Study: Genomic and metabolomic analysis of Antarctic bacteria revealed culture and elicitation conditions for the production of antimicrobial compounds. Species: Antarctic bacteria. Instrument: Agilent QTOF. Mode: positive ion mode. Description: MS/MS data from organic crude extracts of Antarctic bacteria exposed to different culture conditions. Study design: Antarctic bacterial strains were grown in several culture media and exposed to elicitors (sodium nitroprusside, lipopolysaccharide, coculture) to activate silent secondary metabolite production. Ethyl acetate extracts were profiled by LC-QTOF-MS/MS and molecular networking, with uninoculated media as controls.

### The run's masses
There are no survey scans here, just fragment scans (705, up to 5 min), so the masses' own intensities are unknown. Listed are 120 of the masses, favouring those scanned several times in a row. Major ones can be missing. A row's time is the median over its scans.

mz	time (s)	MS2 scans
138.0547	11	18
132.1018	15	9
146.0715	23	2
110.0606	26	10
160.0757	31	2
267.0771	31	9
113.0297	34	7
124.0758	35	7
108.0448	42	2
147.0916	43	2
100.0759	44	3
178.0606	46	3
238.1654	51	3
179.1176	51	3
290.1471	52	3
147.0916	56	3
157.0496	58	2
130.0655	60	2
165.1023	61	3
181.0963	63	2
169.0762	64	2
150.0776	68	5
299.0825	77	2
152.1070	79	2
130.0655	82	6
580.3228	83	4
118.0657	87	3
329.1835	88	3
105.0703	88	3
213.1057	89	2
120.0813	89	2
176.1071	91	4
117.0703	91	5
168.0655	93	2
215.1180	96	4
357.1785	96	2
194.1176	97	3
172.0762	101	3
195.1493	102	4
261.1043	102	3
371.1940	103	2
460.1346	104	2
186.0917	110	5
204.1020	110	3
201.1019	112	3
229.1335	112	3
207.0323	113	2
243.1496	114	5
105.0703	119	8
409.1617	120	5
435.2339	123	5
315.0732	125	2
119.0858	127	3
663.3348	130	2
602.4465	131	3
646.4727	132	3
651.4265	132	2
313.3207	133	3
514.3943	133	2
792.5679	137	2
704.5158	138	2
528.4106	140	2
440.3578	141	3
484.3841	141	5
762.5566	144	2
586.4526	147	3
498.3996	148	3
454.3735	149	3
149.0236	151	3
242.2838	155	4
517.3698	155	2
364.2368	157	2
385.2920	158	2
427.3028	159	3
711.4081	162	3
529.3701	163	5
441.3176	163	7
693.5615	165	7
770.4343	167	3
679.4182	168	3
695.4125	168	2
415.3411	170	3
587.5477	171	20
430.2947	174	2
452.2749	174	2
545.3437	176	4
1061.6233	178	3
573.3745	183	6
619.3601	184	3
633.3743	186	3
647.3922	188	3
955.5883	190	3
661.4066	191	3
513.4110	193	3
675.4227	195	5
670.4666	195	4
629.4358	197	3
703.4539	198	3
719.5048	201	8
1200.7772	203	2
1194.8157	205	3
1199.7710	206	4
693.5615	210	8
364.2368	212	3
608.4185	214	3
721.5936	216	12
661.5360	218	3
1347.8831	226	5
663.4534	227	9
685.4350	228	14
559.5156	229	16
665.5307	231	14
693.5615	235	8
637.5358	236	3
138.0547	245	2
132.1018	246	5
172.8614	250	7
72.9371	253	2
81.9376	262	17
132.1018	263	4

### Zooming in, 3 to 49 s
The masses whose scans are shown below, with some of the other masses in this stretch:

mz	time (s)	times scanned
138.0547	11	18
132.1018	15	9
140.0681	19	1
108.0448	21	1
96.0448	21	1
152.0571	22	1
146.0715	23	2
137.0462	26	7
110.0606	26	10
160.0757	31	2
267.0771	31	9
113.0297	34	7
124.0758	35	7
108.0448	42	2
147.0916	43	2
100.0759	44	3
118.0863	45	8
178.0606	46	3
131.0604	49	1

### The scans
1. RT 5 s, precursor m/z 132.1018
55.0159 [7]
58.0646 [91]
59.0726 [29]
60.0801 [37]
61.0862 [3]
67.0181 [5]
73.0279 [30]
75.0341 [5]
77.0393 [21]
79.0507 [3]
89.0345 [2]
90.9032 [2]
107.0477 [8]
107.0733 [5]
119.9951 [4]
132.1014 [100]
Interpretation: Ion C6H14NO2+, likely [M+H]+ of C6H13NO2; structure open.
Fragment ions: 58.0646 = C3H8N+ (C3H6O2 lost) | 60.0801 = C3H10N+ (C3H4O2 lost) | 67.0181 = C4H3O+ | 73.0279 = C3H5O2+ (C3H9N lost) | 132.1014 = precursor
Ranked candidates for C6H13NO2 [M+H]+: Beta-alanine betaine, C[N+](C)(C)CCC(=O)[O-]: 0.55 | something else: 0.45

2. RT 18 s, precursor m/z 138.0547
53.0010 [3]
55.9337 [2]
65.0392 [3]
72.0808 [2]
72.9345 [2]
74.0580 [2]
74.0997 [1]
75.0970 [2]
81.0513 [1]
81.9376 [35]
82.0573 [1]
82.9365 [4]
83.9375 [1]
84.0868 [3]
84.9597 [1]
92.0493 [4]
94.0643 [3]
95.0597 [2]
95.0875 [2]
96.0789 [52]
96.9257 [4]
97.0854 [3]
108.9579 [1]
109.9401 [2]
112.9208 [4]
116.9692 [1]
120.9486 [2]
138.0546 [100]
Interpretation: Ion formula C7H8NO2+; adduct and structure open. A better scan would help confirm this.

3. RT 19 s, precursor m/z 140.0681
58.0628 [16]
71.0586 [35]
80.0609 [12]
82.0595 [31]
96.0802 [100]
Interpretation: Tentative composition C5H11NNaO2+. A better scan would help confirm this.

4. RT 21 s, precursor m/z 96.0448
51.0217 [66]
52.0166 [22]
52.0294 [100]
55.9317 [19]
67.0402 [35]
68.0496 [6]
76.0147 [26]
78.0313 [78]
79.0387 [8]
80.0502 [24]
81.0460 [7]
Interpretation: Ion C5H6NO+, likely [M+H]+ of C5H5NO; structure open.
Fragment ions: 51.0217 = C4H3+ (CH3NO lost) | 52.0166 = C3H2N+ (C2H4O lost) | 68.0496 = C4H6N+ (CO lost)
Ranked candidates for C5H5NO [M+H]+: Pyridine-N-oxide, [O-][n+]1ccccc1: 0.14 | N-cyclopenta-2,4-dien-1-ylidenehydroxylamine, ON=C1C=CC=C1: 0.12 | 2-Pyridone, O=c1cccc[nH]1: 0.04 | 4-Pyridinol, O=c1cc[nH]cc1: 0.03 | something else: 0.67

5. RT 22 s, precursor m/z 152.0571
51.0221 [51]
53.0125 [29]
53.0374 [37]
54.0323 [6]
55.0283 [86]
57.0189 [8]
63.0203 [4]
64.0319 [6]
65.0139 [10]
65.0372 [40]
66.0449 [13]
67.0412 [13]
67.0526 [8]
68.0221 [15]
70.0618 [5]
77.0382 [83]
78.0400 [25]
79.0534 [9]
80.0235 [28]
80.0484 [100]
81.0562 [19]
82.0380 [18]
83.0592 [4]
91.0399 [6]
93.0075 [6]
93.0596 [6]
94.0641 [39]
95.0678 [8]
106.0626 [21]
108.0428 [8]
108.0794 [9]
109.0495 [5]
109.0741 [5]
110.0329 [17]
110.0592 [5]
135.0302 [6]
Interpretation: Tentative composition C5H6N5O+.

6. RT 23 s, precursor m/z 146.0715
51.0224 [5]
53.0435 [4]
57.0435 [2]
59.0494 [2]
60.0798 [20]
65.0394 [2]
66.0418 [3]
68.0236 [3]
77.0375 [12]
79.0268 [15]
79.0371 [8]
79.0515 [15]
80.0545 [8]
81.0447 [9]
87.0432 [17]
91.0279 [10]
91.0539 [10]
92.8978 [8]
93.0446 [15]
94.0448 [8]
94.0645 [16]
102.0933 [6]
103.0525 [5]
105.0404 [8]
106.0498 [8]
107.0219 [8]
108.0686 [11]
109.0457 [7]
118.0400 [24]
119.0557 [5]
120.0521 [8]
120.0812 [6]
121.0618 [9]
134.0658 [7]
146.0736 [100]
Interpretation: Precursor loses C2H4 to 118.0400. Small ions: 65.0394 C5H5+, 60.0798 C3H10N+, 57.0435 C2H5N2+. Formula: undetermined. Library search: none.

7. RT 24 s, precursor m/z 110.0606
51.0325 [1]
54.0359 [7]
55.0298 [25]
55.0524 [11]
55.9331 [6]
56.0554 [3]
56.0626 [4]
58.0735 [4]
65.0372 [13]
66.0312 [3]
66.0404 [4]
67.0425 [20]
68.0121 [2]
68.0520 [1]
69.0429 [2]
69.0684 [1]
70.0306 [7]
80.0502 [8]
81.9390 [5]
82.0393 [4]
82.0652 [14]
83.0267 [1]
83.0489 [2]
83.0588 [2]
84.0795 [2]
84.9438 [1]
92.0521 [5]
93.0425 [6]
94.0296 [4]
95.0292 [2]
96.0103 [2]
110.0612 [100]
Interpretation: Precursor loses CO to 82.0652, CH2O to 80.0502. Small ions: 82.0652 C5H8N+, 80.0502 C5H6N+, 68.0121 C3H2NO+, 55.0298 C2H3N2+. Formula: undetermined. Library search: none.

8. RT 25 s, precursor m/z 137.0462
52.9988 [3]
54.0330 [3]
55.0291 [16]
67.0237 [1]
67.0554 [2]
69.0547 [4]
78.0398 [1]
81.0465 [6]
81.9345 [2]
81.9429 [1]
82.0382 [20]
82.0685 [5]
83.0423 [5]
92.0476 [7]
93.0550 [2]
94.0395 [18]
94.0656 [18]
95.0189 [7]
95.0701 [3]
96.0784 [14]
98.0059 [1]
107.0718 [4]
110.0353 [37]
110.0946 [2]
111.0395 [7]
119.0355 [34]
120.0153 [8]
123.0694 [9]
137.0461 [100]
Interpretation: Ion C5H5N4O+, likely [M+H]+ of C5H4N4O; structure open. A better scan would help confirm this.
Fragment ions: 54.0330 = C3H4N+ (C2HN3O lost) | 55.0291 = C2H3N2+ (C3H2N2O lost) | 82.0382 = C3H4N3+ (C2HNO lost) | 94.0395 = C4H4N3+ (HNCO lost) | 110.0353 = C4H4N3O+ (HCN lost) | 119.0355 = C5H3N4+ (H2O lost) | 137.0461 = precursor
Ranked candidates for C5H4N4O [M+H]+: Allopurinol, Oc1ncnc2n[nH]cc12: 0.19 | Hypoxanthine, Oc1ncnc2nc[nH]c12: 0.08 | 3-hydroxyimidazo[4,5-b]pyrazine, On1cnc2nccnc21: 0.05 | something else: 0.68

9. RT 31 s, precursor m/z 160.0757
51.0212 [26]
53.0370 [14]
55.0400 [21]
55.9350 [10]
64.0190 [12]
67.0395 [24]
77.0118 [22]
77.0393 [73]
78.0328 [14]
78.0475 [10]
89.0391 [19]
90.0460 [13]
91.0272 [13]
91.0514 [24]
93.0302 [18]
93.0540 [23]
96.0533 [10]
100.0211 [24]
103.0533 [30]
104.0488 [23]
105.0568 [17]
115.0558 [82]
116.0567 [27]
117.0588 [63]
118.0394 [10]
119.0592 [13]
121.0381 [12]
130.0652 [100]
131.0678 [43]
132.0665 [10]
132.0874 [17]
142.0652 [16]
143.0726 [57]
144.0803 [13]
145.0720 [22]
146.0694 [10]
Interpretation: Ion C10H10NO+, likely [M+H]+ of C10H9NO; structure open.

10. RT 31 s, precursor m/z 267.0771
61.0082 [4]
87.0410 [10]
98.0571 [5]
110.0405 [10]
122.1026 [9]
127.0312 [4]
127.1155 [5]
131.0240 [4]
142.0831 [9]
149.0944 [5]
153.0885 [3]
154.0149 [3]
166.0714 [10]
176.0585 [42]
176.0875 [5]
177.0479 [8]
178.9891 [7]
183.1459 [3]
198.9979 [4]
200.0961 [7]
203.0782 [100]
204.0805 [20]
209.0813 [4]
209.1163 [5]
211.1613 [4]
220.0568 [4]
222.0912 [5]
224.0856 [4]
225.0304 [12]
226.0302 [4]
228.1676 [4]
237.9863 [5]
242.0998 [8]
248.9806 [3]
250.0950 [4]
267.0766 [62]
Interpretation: Tentative composition C10H16N2NaO3S+. A better scan would help confirm this.
Fragment ions: 98.0571 = C3H9NNaO+ | 142.0831 = C5H13NNaO2+ | 149.0944 = C8H14NaO+ | 177.0479 = C9H9N2S+ | 178.9891 = C5H4N2NaO2S+ (C5H12O lost) | 203.0782 = C9H12N2NaO2+ (CH4OS lost) | 225.0304 = C7H10N2NaO3S+ (C3H6 lost) | 267.0766 = precursor
Ranked candidates for C10H16N2O3S [M+Na]+: Cyclo(L-Pro-OMet), C[S+]([O-])CCC1NC(=O)C2CCCN2C1=O: 0.26 | something else: 0.74

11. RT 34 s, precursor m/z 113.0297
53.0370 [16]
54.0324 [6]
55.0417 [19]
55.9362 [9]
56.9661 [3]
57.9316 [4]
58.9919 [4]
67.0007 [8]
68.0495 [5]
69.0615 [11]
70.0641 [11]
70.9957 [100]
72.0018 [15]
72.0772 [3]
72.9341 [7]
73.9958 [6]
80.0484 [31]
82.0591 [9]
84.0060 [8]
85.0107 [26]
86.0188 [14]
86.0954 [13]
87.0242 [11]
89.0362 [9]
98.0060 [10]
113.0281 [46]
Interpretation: Precursor loses HCN to 86.0188. Small ions: 54.0324 C3H4N+. Formula: undetermined. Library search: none.

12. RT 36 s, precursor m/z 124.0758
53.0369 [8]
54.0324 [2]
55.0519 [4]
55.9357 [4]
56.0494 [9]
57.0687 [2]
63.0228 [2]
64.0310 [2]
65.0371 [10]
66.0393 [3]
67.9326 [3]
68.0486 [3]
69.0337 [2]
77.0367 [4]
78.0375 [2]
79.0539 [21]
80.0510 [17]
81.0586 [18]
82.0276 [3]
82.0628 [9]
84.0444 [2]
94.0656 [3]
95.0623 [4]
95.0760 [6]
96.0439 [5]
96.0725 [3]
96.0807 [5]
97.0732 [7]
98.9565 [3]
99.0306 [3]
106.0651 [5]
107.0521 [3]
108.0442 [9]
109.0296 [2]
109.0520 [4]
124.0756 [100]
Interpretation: Ion C7H10NO+, likely [M+H]+ of C7H9NO; structure open.
Fragment ions: 53.0369 = C4H5+ (C3H5NO lost) | 54.0324 = C3H4N+ (C4H6O lost) | 56.0494 = C3H6N+ (C4H4O lost) | 57.0687 = C4H9+ (C3HNO lost) | 63.0228 = C5H3+ (C2H7NO lost) | 65.0371 = C5H5+ (C2H5NO lost) | 68.0486 = C4H6N+ (C3H4O lost) | 69.0337 = C4H5O+ (C3H5N lost) | 77.0367 = C6H5+ (CH5NO lost) | 79.0539 = C6H7+ (CH3NO lost) | 82.0276 = C4H4NO+ (C3H6 lost) | 84.0444 = C4H6NO+ (C3H4 lost) | 94.0656 = C6H8N+ (CH2O lost) | 96.0439 = C5H6NO+ (C2H4 lost) | 96.0807 = C6H10N+ (CO lost) | 106.0651 = C7H8N+ (H2O lost) | 108.0442 = C6H6NO+ (CH4 lost) | 124.0756 = precursor
Ranked candidates for C7H9NO [M+H]+: 4-hydroxy-6-methylaniline, Cc1cc(O)ccc1N: 0.07 | 3-(2,3-dihydro-1H-pyrrol-4-yl)prop-2-enal, O=CC=CC1=CNCC1: 0.05 | something else: 0.88

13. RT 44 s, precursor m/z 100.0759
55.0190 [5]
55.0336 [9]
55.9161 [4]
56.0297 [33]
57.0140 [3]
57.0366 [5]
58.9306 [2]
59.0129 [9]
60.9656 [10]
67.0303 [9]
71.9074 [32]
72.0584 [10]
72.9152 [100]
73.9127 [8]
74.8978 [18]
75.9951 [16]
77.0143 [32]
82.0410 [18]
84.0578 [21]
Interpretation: Ion formula C5H10NO+; adduct and structure open. A better scan would help confirm this.

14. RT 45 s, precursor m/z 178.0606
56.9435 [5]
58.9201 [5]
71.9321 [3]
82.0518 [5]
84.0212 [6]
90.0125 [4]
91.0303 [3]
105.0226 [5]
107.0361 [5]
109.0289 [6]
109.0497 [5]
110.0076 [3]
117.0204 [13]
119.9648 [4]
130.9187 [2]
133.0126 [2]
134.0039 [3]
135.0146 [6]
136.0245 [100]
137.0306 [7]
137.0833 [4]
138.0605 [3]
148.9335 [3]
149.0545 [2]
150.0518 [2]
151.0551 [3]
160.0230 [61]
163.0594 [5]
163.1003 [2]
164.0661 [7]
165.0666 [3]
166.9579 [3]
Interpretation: Tentative composition C8H8N3O2+. Much of the strong signal is not assigned to this ion.

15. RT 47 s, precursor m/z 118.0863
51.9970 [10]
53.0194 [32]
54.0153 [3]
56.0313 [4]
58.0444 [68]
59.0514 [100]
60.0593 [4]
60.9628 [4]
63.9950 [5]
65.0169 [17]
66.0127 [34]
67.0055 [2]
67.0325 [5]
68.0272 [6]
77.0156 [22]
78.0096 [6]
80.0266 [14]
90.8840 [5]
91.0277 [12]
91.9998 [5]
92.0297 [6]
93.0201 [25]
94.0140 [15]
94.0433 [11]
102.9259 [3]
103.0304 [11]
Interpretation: Tentative composition C5H12NO2+. A better scan would help confirm this. Much of the strong signal is not assigned to this ion.

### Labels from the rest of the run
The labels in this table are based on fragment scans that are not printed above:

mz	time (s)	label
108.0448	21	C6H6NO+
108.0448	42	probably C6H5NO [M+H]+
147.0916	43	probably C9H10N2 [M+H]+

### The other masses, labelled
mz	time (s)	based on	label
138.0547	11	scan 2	probably C7H8NO2+
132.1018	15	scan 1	probably C6H13NO2 [M+H]+
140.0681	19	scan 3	tentatively C5H11NNaO2+
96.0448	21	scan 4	probably C5H5NO [M+H]+
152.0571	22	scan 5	tentatively C5H6N5O+
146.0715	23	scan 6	unknown
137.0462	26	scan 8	probably C5H4N4O [M+H]+
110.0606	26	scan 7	unknown
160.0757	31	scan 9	probably C10H9NO [M+H]+
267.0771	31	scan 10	tentatively C10H16N2NaO3S+
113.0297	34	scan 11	unknown
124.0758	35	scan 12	probably C7H9NO [M+H]+
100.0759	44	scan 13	probably C5H10NO+
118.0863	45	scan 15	tentatively C5H12NO2+ (the spectrum may be mixed)
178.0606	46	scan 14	tentatively C8H8N3O2+ (the spectrum may be mixed)
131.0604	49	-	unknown